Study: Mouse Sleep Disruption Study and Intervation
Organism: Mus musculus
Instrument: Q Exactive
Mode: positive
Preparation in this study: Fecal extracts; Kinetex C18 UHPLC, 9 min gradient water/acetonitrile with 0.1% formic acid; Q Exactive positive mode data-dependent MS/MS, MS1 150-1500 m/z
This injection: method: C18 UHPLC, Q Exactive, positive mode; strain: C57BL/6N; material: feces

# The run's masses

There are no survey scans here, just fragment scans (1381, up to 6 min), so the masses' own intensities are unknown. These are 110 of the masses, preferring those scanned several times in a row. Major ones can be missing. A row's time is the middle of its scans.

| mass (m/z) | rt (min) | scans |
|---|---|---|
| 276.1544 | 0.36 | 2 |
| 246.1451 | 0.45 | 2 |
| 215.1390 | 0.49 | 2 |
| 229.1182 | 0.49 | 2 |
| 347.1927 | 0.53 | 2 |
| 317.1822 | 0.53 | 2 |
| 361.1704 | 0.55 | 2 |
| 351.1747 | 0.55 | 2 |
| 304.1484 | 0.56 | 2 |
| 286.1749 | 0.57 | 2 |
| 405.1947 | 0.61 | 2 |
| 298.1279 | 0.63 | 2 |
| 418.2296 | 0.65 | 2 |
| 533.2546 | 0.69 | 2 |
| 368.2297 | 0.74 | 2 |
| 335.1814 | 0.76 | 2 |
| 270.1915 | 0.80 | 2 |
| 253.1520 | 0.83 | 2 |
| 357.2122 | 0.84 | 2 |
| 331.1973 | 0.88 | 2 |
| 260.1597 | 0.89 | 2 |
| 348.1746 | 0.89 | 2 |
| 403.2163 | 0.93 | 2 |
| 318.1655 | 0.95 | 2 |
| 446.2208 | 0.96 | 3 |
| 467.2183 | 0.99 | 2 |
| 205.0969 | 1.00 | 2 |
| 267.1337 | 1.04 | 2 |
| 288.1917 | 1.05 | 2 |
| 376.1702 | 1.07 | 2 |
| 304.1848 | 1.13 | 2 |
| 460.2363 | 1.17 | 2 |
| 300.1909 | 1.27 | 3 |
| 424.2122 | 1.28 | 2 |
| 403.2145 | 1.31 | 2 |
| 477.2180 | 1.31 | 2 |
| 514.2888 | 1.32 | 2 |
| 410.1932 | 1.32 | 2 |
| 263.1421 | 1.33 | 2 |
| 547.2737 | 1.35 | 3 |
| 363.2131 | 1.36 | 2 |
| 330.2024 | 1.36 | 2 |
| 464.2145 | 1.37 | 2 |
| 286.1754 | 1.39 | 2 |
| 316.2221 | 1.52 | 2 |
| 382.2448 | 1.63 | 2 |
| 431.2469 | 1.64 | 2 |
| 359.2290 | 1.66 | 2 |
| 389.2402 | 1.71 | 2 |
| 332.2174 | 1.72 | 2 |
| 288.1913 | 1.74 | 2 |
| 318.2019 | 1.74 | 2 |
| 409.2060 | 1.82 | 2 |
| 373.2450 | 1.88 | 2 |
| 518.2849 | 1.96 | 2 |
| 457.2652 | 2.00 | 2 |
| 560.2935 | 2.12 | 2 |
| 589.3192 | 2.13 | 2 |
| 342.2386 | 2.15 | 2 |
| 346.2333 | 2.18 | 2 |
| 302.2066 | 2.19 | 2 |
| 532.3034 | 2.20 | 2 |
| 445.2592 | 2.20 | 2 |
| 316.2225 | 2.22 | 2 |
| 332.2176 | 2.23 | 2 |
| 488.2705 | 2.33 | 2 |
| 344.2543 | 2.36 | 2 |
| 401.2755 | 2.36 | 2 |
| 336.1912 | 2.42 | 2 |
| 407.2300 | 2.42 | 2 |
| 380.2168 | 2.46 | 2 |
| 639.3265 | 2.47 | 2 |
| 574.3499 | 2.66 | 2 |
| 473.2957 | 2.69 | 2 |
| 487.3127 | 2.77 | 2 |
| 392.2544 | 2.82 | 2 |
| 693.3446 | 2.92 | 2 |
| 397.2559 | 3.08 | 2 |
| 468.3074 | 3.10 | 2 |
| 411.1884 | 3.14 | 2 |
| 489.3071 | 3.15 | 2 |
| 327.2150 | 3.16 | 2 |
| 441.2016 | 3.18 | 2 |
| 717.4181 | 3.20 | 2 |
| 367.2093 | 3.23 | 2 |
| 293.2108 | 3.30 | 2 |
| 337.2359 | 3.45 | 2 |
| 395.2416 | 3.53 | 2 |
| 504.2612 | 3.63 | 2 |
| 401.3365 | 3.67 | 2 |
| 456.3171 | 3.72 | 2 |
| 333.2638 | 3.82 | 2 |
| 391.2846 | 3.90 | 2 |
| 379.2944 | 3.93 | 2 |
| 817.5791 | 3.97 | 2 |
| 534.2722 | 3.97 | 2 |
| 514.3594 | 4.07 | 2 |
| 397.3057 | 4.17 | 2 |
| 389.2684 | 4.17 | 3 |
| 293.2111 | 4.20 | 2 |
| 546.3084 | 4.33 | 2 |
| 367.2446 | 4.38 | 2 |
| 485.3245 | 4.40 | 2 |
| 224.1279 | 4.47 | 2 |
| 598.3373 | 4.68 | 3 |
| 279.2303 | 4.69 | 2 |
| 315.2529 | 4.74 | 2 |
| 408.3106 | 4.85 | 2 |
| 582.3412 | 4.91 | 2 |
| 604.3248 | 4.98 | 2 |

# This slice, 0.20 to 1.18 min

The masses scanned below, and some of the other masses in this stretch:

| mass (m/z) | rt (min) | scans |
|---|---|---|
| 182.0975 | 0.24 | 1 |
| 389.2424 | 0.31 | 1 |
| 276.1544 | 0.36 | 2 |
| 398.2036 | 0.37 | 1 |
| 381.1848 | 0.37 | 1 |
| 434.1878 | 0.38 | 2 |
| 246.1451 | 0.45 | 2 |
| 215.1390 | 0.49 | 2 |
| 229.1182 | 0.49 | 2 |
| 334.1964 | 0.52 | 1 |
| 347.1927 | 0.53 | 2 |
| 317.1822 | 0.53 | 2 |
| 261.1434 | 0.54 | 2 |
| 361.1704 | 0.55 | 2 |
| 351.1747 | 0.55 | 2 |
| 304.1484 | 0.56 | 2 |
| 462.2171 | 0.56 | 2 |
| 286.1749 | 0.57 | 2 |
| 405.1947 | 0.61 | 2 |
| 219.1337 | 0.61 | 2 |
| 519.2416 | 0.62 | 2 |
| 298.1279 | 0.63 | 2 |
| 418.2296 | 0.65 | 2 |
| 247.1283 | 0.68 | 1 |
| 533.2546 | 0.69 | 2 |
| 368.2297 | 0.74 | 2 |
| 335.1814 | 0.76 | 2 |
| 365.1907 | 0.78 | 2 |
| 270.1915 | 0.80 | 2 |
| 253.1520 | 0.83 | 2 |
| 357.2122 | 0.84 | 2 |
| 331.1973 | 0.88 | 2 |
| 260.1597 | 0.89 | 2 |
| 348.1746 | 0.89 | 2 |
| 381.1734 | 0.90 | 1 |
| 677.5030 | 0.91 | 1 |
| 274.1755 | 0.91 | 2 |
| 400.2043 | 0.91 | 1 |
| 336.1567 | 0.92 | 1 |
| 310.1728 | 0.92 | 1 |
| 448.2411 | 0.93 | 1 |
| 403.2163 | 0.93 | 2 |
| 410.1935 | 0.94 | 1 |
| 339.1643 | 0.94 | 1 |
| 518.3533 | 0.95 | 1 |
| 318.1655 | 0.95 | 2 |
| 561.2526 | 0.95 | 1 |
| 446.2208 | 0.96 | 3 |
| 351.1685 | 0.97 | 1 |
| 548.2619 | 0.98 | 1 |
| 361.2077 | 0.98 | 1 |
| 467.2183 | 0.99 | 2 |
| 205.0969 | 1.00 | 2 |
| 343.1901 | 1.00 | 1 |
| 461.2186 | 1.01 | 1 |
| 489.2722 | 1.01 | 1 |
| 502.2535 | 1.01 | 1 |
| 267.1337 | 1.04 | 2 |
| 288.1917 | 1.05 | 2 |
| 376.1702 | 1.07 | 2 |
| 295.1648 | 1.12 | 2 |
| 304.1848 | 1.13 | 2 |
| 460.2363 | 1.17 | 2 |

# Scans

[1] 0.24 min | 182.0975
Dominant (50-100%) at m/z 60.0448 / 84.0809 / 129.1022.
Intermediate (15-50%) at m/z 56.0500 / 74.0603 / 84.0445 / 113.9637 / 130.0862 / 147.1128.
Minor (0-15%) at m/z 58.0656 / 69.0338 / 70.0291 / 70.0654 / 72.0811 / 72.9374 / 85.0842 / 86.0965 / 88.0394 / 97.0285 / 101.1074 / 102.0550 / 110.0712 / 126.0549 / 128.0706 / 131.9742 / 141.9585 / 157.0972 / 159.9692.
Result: By mass alone: 86.0965 C5H12N+, 74.0603 C3H8NO+, 72.0811 C4H10N+, 60.0448 C2H6NO+.

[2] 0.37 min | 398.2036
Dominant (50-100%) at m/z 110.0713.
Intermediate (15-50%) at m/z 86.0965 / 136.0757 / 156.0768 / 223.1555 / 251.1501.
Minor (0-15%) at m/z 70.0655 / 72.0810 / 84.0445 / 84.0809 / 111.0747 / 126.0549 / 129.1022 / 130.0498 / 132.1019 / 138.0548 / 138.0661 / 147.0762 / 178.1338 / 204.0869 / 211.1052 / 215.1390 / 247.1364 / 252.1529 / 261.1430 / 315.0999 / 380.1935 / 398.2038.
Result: C17H28N5O6+; most likely C17H27N5O6 as [M+H]+. No structure assigned. Confidence 0.99.
Ranked candidates for C17H27N5O6 [M+H]+:
CC(C)CC(NC(=O)C(N)Cc1cnc[nH]1)C(=O)NC(CCC(=O)O)C(=O)O: 6%
CCC(C)C(NC(=O)C(N)Cc1cnc[nH]1)C(=O)NC(CCC(=O)O)C(=O)O: 5%
something else: 89%
Assigned peaks:
m/z 70.0655 C4H8N+
m/z 72.0810 C4H10N+
m/z 84.0445 C4H6NO+
m/z 84.0809 C5H10N+
m/z 86.0965 C5H12N+
m/z 110.0713 C5H8N3+
m/z 130.0498 C5H8NO3+
m/z 132.1019 C6H14NO2+
m/z 138.0548 C7H8NO2+
m/z 138.0661 C6H8N3O+
m/z 147.0762 C5H11N2O3+
m/z 156.0768 C6H10N3O2+
m/z 178.1338 C10H16N3+
m/z 223.1555 C11H19N4O+
m/z 380.1935 C17H26N5O5+ (loss of H2O)
m/z 398.2038 C17H28N5O6+ precursor

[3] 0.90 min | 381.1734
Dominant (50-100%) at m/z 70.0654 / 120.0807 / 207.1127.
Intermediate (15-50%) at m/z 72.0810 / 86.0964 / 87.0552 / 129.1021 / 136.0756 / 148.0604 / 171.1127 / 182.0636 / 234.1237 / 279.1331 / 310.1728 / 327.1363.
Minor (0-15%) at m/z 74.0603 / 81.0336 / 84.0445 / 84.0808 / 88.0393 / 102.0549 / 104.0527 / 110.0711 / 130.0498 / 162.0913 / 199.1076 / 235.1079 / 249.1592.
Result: By mass alone: 130.0498 C5H8NO3+, 102.0549 C4H8NO2+, 88.0393 C3H6NO2+, 87.0552 C3H7N2O+, 86.0964 C5H12N+, 84.0808 C5H10N+, 84.0445 C4H6NO+, 81.0336 C5H5O+, 74.0603 C3H8NO+, 72.0810 C4H10N+, 70.0654 C4H8N+.

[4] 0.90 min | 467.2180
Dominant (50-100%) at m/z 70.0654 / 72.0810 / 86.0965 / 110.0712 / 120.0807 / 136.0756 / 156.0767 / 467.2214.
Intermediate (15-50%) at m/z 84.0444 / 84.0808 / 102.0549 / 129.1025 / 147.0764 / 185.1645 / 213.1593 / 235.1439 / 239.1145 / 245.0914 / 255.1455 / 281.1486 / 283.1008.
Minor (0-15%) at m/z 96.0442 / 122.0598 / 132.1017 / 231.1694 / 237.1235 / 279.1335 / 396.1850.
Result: By mass alone: 147.0764 C5H11N2O3+, 102.0549 C4H8NO2+, 86.0965 C5H12N+, 84.0808 C5H10N+, 84.0444 C4H6NO+, 72.0810 C4H10N+, 70.0654 C4H8N+.

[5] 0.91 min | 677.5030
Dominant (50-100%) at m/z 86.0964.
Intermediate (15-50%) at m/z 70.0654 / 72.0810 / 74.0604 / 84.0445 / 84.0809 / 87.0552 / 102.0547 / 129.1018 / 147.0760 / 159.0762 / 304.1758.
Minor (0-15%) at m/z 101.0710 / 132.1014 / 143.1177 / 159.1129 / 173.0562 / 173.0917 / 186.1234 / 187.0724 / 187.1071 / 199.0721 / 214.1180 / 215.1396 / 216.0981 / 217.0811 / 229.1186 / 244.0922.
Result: By mass alone: 173.0917 C7H13N2O3+, 159.0762 C6H11N2O3+, 147.0760 C5H11N2O3+, 102.0547 C4H8NO2+, 101.0710 C4H9N2O+, 87.0552 C3H7N2O+, 86.0964 C5H12N+, 84.0809 C5H10N+, 84.0445 C4H6NO+, 74.0604 C3H8NO+, 72.0810 C4H10N+, 70.0654 C4H8N+.

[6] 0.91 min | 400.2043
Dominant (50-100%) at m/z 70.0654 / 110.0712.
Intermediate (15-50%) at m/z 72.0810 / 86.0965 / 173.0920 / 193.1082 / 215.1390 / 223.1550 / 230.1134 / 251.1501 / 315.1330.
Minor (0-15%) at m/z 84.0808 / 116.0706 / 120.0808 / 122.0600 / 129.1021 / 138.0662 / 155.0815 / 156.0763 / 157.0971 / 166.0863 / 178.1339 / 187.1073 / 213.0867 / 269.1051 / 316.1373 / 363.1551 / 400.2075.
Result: By mass alone: 156.0763 C6H10N3O2+, 116.0706 C5H10NO2+, 86.0965 C5H12N+, 84.0808 C5H10N+, 72.0810 C4H10N+, 70.0654 C4H8N+.

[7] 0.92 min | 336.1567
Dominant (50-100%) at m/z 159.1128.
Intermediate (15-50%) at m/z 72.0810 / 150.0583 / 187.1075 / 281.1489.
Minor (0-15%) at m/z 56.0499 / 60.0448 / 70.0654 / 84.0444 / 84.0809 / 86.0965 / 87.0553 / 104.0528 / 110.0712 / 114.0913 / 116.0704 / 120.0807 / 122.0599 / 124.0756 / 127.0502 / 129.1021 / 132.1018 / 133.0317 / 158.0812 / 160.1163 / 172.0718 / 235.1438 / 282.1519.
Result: Ion formula probably C13H26N3O5S+. A better scan would help confirm this. Confidence 0.72.
Ranked candidates for C13H25N3O5S [M+H]+:
Ser-Val-Met, CSCCC(NC(=O)C(NC(=O)C(N)CO)C(C)C)C(=O)O: 39%
something else: 61%
Assigned peaks:
m/z 60.0448 C2H6NO+
m/z 70.0654 C4H8N+
m/z 72.0810 C4H10N+
m/z 86.0965 C5H12N+
m/z 87.0553 C3H7N2O+
m/z 104.0528 C4H10NS+
m/z 114.0913 C6H12NO+
m/z 122.0599 C7H8NO+
m/z 133.0317 C5H9O2S+
m/z 150.0583 C5H12NO2S+
m/z 158.0812 C7H12NO3+
m/z 159.1128 C7H15N2O2+
m/z 187.1075 C8H15N2O3+

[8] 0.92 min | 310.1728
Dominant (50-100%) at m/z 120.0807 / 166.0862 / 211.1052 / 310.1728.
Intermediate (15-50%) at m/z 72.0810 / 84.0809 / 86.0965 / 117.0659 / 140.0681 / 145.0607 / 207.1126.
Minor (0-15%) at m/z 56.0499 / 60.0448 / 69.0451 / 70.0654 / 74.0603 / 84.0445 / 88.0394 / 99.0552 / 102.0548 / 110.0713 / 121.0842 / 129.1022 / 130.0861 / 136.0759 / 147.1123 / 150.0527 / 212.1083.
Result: C13H25N3NaO4+; most likely C13H25N3O4 as [M+Na]+. No structure assigned. Confidence 0.74.
Assigned peaks:
m/z 56.0499 C3H6N+
m/z 60.0448 C2H6NO+
m/z 69.0451 C3H5N2+
m/z 70.0654 C4H8N+
m/z 72.0810 C4H10N+
m/z 74.0603 C3H8NO+
m/z 84.0445 C4H6NO+
m/z 84.0809 C5H10N+
m/z 86.0965 C5H12N+
m/z 88.0394 C3H6NO2+
m/z 99.0552 C4H7N2O+
m/z 102.0548 C4H8NO2+
m/z 110.0713 C5H8N3+
m/z 117.0659 C4H9N2O2+
m/z 130.0861 C6H12NO2+
m/z 140.0681 C5H11NNaO2+
m/z 145.0607 C5H9N2O3+
m/z 147.1123 C6H15N2O2+
m/z 150.0527 C6H9NNaO2+
m/z 166.0862 C9H12NO2+
m/z 207.1126 C11H15N2O2+
m/z 211.1052 C8H16N2NaO3+ (loss of C5H9NO)
m/z 310.1728 C13H25N3NaO4+ precursor

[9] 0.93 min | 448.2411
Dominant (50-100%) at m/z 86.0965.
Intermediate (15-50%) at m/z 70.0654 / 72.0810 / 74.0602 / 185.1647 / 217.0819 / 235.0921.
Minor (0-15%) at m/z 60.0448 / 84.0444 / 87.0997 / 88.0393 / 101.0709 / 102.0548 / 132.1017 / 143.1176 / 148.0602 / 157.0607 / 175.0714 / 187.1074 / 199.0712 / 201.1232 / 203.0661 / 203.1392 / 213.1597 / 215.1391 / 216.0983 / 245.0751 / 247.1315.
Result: By mass alone: 157.0607 C6H9N2O3+, 102.0548 C4H8NO2+, 101.0709 C4H9N2O+, 88.0393 C3H6NO2+, 86.0965 C5H12N+, 84.0444 C4H6NO+, 74.0602 C3H8NO+, 72.0810 C4H10N+, 70.0654 C4H8N+, 60.0448 C2H6NO+.

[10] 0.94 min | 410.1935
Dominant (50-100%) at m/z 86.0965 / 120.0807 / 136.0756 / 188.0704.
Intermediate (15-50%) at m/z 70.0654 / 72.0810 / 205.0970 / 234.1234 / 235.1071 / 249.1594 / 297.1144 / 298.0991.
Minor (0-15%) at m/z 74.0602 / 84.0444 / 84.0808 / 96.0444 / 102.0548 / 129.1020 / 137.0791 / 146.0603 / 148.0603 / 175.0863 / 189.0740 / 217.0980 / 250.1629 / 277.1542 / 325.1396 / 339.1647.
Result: C19H28N3O7+; most likely C19H27N3O7 as [M+H]+. No structure assigned. A better scan would help confirm this. Confidence 0.75.
Ranked candidates for C19H27N3O7 [M+H]+:
Leu-Tyr-Asp, CC(C)CC(N)C(=O)NC(Cc1ccc(O)cc1)C(=O)NC(CC(=O)O)C(=O)O: 18%
Ile-Tyr-Asp, CCC(C)C(N)C(=O)NC(Cc1ccc(O)cc1)C(=O)NC(CC(=O)O)C(=O)O: 5%
something else: 77%
Assigned peaks:
m/z 70.0654 C4H8N+
m/z 72.0810 C4H10N+
m/z 74.0602 C3H8NO+
m/z 84.0444 C4H6NO+
m/z 84.0808 C5H10N+
m/z 86.0965 C5H12N+
m/z 96.0444 C5H6NO+
m/z 102.0548 C4H8NO2+
m/z 146.0603 C9H8NO+
m/z 148.0603 C5H10NO4+
m/z 175.0863 C10H11N2O+
m/z 188.0704 C11H10NO2+
m/z 205.0970 C11H13N2O2+
m/z 217.0980 C12H13N2O2+
m/z 234.1234 C12H16N3O2+
m/z 235.1071 C12H15N2O3+
m/z 249.1594 C14H21N2O2+
m/z 277.1542 C15H21N2O3+
m/z 325.1396 C15H21N2O6+ (loss of C4H7NO)

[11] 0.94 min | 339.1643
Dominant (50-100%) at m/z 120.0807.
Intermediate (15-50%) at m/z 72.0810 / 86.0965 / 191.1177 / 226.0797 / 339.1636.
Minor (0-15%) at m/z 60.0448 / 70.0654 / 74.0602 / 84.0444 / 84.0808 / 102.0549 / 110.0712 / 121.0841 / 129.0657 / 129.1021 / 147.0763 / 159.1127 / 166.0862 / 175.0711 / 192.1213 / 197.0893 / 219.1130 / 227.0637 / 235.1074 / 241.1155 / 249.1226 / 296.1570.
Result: C13H24N4NaO5+; most likely C13H24N4O5 as [M+Na]+. No structure assigned. Confidence 0.78.
Assigned peaks:
m/z 60.0448 C2H6NO+
m/z 70.0654 C4H8N+
m/z 72.0810 C4H10N+
m/z 74.0602 C3H8NO+
m/z 84.0444 C4H6NO+
m/z 84.0808 C5H10N+
m/z 86.0965 C5H12N+
m/z 102.0549 C4H8NO2+
m/z 110.0712 C5H8N3+
m/z 129.0657 C5H9N2O2+
m/z 147.0763 C5H11N2O3+
m/z 159.1127 C7H15N2O2+
m/z 166.0862 C9H12NO2+
m/z 175.0711 C6H11N2O4+
m/z 191.1177 C11H15N2O+
m/z 197.0893 C7H14N2NaO3+
m/z 219.1130 C12H15N2O2+
m/z 226.0797 C7H13N3NaO4+
m/z 227.0637 C7H12N2NaO5+
m/z 235.1074 C12H15N2O3+
m/z 241.1155 C9H18N2NaO4+ (loss of C4H6N2O)
m/z 249.1226 C13H17N2O3+
m/z 296.1570 C12H23N3NaO4+ (loss of HNCO)
m/z 339.1636 C13H24N4NaO5+ precursor

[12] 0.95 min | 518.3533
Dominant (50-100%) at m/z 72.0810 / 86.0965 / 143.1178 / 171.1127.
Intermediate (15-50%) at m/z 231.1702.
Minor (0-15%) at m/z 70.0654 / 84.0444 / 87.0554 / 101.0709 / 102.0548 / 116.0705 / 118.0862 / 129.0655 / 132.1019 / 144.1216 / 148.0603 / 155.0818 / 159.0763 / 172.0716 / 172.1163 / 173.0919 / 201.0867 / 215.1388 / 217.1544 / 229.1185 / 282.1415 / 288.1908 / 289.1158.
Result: By mass alone: 173.0919 C7H13N2O3+, 118.0862 C5H12NO2+, 116.0705 C5H10NO2+, 102.0548 C4H8NO2+, 101.0709 C4H9N2O+, 87.0554 C3H7N2O+, 86.0965 C5H12N+, 84.0444 C4H6NO+, 72.0810 C4H10N+, 70.0654 C4H8N+.

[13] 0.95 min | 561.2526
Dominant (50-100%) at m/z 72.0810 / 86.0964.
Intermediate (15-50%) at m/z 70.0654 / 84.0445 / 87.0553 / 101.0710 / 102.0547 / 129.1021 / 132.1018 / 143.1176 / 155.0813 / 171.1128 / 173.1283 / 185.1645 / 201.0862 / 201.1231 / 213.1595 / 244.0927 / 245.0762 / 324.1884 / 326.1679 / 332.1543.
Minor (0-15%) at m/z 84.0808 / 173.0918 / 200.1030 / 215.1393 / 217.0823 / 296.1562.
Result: By mass alone: 173.0918 C7H13N2O3+, 102.0547 C4H8NO2+, 101.0710 C4H9N2O+, 87.0553 C3H7N2O+, 86.0964 C5H12N+, 84.0808 C5H10N+, 84.0445 C4H6NO+, 72.0810 C4H10N+, 70.0654 C4H8N+. Formula candidates: C21H41N2O15+, score 0.10.

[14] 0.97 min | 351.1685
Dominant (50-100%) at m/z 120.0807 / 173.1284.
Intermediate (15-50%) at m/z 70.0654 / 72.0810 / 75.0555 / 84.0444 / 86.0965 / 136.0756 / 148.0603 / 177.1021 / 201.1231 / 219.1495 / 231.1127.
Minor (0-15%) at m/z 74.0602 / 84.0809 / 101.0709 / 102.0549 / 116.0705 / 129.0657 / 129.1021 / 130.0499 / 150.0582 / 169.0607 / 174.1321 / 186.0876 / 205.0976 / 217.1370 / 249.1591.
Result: By mass alone: 169.0607 C7H9N2O3+, 130.0499 C5H8NO3+, 129.0657 C5H9N2O2+, 116.0705 C5H10NO2+, 102.0549 C4H8NO2+, 101.0709 C4H9N2O+, 86.0965 C5H12N+, 84.0809 C5H10N+, 84.0444 C4H6NO+, 75.0555 C2H7N2O+, 74.0602 C3H8NO+, 72.0810 C4H10N+, 70.0654 C4H8N+. Formula candidates: C21H23N2O3+, score 0.12.

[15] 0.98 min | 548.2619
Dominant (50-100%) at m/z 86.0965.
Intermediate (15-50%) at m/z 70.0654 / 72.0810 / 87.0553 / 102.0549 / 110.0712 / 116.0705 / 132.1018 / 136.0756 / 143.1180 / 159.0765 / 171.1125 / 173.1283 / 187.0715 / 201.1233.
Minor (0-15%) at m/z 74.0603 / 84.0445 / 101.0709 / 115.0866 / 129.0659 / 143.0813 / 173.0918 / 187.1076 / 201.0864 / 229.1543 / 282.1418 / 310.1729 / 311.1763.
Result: By mass alone: 173.0918 C7H13N2O3+, 143.1180 C7H15N2O+, 143.0813 C6H11N2O2+, 129.0659 C5H9N2O2+, 116.0705 C5H10NO2+, 115.0866 C5H11N2O+, 102.0549 C4H8NO2+, 101.0709 C4H9N2O+, 87.0553 C3H7N2O+, 86.0965 C5H12N+, 84.0445 C4H6NO+, 74.0603 C3H8NO+, 72.0810 C4H10N+, 70.0654 C4H8N+.

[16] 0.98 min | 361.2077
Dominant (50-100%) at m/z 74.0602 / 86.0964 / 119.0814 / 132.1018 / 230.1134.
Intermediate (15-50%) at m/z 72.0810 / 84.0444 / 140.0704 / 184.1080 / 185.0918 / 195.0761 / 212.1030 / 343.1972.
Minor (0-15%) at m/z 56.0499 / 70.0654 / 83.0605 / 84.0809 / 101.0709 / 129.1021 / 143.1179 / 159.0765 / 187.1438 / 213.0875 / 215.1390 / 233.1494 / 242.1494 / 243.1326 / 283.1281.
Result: C15H29N4O6+; most likely C15H28N4O6 as [M+H]+. No structure assigned. Confidence 0.98.
Ranked candidates for C15H28N4O6 [M+H]+:
Thr-Gln-Leu, CC(C)CC(NC(=O)C(CCC(N)=O)NC(=O)C(N)C(C)O)C(=O)O: 17%
Thr-Gln-Ile, CCC(C)C(NC(=O)C(CCC(N)=O)NC(=O)C(N)C(C)O)C(=O)O: 9%
something else: 74%
Assigned peaks:
m/z 56.0499 C3H6N+
m/z 70.0654 C4H8N+
m/z 72.0810 C4H10N+
m/z 74.0602 C3H8NO+
m/z 83.0605 C4H7N2+
m/z 84.0444 C4H6NO+
m/z 84.0809 C5H10N+
m/z 86.0964 C5H12N+
m/z 101.0709 C4H9N2O+
m/z 119.0814 C4H11N2O2+
m/z 132.1018 C6H14NO2+
m/z 140.0704 C7H10NO2+
m/z 143.1179 C7H15N2O+
m/z 159.0765 C6H11N2O3+
m/z 184.1080 C8H14N3O2+
m/z 185.0918 C8H13N2O3+
m/z 187.1438 C9H19N2O2+
m/z 195.0761 C9H11N2O3+
m/z 212.1030 C9H14N3O3+
m/z 213.0875 C9H13N2O4+
m/z 215.1390 C10H19N2O3+
m/z 230.1134 C9H16N3O4+
m/z 233.1494 C10H21N2O4+
m/z 242.1494 C11H20N3O3+
m/z 243.1326 C11H19N2O4+
m/z 283.1281 C13H19N2O5+
m/z 343.1972 C15H27N4O5+ (loss of H2O)

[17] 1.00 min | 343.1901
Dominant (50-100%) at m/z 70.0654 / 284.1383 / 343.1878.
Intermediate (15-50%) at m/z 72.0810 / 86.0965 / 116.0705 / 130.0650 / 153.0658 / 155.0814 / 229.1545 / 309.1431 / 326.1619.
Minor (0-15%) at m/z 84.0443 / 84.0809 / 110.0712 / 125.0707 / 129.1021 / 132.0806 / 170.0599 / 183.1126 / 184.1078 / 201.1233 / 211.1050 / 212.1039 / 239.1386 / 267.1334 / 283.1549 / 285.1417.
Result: By mass alone: 132.0806 C9H10N+, 130.0650 C9H8N+, 116.0705 C5H10NO2+, 86.0965 C5H12N+, 84.0809 C5H10N+, 84.0443 C4H6NO+, 72.0810 C4H10N+, 70.0654 C4H8N+.

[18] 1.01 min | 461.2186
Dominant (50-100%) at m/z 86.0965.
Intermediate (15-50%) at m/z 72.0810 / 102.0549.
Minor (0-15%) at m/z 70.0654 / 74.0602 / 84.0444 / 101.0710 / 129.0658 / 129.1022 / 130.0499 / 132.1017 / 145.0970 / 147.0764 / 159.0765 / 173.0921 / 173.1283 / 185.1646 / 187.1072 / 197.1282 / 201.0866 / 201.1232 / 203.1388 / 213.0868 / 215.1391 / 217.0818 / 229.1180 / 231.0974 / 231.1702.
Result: By mass alone: 147.0764 C5H11N2O3+, 145.0970 C6H13N2O2+, 130.0499 C5H8NO3+, 129.0658 C5H9N2O2+, 102.0549 C4H8NO2+, 101.0710 C4H9N2O+, 86.0965 C5H12N+, 84.0444 C4H6NO+, 74.0602 C3H8NO+, 72.0810 C4H10N+, 70.0654 C4H8N+. Formula candidates: C26H29N4O4+, score 0.10.

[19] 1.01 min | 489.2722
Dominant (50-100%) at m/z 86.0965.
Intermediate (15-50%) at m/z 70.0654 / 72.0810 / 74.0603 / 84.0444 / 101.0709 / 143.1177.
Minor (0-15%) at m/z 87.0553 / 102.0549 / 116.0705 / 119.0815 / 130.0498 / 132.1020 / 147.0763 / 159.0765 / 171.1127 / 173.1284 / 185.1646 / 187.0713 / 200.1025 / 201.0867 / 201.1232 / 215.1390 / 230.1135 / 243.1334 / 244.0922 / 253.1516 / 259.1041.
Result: By mass alone: 147.0763 C5H11N2O3+, 132.1020 C6H14NO2+, 130.0498 C5H8NO3+, 119.0815 C4H11N2O2+, 116.0705 C5H10NO2+, 102.0549 C4H8NO2+, 101.0709 C4H9N2O+, 87.0553 C3H7N2O+, 86.0965 C5H12N+, 84.0444 C4H6NO+, 74.0603 C3H8NO+, 72.0810 C4H10N+, 70.0654 C4H8N+.

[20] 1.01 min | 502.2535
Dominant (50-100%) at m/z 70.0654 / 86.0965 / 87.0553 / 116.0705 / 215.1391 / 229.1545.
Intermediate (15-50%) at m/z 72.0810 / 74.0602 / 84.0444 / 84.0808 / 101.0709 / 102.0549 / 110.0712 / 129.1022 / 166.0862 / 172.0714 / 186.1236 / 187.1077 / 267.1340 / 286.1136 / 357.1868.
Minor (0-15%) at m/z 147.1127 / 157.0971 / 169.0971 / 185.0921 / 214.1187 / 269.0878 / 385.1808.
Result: By mass alone: 147.1127 C6H15N2O2+, 116.0705 C5H10NO2+, 102.0549 C4H8NO2+, 101.0709 C4H9N2O+, 87.0553 C3H7N2O+, 86.0965 C5H12N+, 84.0808 C5H10N+, 84.0444 C4H6NO+, 74.0602 C3H8NO+, 72.0810 C4H10N+, 70.0654 C4H8N+. Formula candidates: C26H36N3O7+, score 0.12.

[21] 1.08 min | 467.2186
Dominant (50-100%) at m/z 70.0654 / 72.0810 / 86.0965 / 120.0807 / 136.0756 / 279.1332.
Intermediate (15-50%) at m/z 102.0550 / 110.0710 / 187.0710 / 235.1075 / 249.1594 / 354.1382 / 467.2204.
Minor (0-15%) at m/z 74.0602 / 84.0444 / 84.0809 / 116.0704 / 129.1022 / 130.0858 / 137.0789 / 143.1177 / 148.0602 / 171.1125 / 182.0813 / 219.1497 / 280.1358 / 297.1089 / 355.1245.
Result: By mass alone: 116.0704 C5H10NO2+, 110.0710 C5H8N3+, 102.0550 C4H8NO2+, 86.0965 C5H12N+, 84.0809 C5H10N+, 84.0444 C4H6NO+, 74.0602 C3H8NO+, 72.0810 C4H10N+, 70.0654 C4H8N+.

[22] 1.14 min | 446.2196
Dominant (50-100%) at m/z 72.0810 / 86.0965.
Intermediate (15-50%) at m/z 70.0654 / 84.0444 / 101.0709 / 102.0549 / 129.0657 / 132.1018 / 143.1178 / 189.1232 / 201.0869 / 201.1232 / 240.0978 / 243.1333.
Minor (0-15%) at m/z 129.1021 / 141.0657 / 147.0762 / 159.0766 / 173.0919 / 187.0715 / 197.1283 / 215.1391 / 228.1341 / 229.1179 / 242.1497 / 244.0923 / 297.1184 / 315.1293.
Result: By mass alone: 173.0919 C7H13N2O3+, 147.0762 C5H11N2O3+, 141.0657 C6H9N2O2+, 129.0657 C5H9N2O2+, 102.0549 C4H8NO2+, 101.0709 C4H9N2O+, 86.0965 C5H12N+, 84.0444 C4H6NO+, 72.0810 C4H10N+, 70.0654 C4H8N+.

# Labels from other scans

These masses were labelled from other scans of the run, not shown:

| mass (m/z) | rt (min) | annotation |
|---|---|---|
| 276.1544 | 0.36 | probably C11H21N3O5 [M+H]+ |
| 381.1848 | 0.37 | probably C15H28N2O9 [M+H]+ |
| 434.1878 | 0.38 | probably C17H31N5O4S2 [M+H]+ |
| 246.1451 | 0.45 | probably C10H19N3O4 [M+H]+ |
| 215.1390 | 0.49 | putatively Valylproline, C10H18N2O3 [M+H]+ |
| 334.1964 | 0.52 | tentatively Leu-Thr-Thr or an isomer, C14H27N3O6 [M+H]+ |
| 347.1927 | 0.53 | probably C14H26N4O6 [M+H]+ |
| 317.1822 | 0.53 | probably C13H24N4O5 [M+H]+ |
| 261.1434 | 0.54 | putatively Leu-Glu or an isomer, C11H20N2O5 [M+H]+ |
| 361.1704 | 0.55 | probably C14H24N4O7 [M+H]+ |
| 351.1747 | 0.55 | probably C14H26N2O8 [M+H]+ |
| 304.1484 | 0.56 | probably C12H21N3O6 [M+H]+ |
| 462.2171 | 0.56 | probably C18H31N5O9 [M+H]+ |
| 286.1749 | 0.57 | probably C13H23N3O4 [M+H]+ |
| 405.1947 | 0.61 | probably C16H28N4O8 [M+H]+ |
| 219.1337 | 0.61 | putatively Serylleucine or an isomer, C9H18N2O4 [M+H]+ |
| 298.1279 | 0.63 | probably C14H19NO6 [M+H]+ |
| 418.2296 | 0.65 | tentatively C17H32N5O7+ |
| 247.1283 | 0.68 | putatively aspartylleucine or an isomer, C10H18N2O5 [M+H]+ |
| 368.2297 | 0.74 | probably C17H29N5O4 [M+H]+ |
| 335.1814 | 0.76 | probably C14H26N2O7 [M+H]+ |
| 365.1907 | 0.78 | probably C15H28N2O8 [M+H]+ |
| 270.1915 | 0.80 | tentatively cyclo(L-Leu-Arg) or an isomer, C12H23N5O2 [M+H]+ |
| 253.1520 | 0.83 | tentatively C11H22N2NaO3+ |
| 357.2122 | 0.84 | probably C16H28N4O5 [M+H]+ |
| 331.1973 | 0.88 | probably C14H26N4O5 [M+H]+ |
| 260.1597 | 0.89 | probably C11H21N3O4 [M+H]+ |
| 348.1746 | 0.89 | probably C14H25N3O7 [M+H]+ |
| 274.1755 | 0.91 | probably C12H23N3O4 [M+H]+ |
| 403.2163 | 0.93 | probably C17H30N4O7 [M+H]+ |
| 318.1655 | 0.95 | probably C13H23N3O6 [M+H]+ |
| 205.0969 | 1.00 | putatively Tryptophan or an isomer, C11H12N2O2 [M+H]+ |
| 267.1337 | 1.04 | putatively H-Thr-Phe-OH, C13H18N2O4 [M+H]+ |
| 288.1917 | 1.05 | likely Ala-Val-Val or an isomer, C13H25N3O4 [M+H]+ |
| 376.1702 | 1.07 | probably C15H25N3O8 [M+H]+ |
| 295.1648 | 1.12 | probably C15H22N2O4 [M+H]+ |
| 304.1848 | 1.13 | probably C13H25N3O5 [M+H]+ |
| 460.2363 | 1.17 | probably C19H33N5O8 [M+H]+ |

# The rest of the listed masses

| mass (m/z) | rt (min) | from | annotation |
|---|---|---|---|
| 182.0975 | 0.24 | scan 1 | not assigned |
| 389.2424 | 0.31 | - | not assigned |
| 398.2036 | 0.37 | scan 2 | probably C17H27N5O6 [M+H]+ |
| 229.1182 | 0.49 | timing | probably [M+H-NH3]+ of the molecule that gives 246.1451 (C10H19N3O4) |
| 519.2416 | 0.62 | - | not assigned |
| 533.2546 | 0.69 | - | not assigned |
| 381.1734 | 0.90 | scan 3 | not assigned |
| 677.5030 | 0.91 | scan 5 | not assigned |
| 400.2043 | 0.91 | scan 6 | not assigned |
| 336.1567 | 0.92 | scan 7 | tentatively C13H26N3O5S+ |
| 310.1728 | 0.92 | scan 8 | probably C13H25N3O4 [M+Na]+ |
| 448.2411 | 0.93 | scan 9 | not assigned |
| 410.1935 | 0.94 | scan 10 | probably C19H27N3O7 [M+H]+ |
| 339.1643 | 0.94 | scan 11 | probably C13H24N4O5 [M+Na]+ |
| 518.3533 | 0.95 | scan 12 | not assigned |
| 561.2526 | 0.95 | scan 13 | not assigned |
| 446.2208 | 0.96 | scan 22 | not assigned |
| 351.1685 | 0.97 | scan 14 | not assigned |
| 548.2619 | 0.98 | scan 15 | not assigned |
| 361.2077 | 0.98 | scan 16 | probably C15H28N4O6 [M+H]+ |
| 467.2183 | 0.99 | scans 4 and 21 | not assigned |
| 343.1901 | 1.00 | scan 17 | not assigned |
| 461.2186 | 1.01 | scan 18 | not assigned |
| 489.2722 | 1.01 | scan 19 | not assigned |
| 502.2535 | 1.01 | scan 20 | not assigned |

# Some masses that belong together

- At 0.45 min, 2 masses probably come from one molecule, C10H19N3O4: 246.1451 [M+H]+ and 229.1182 [M+H-NH3]+.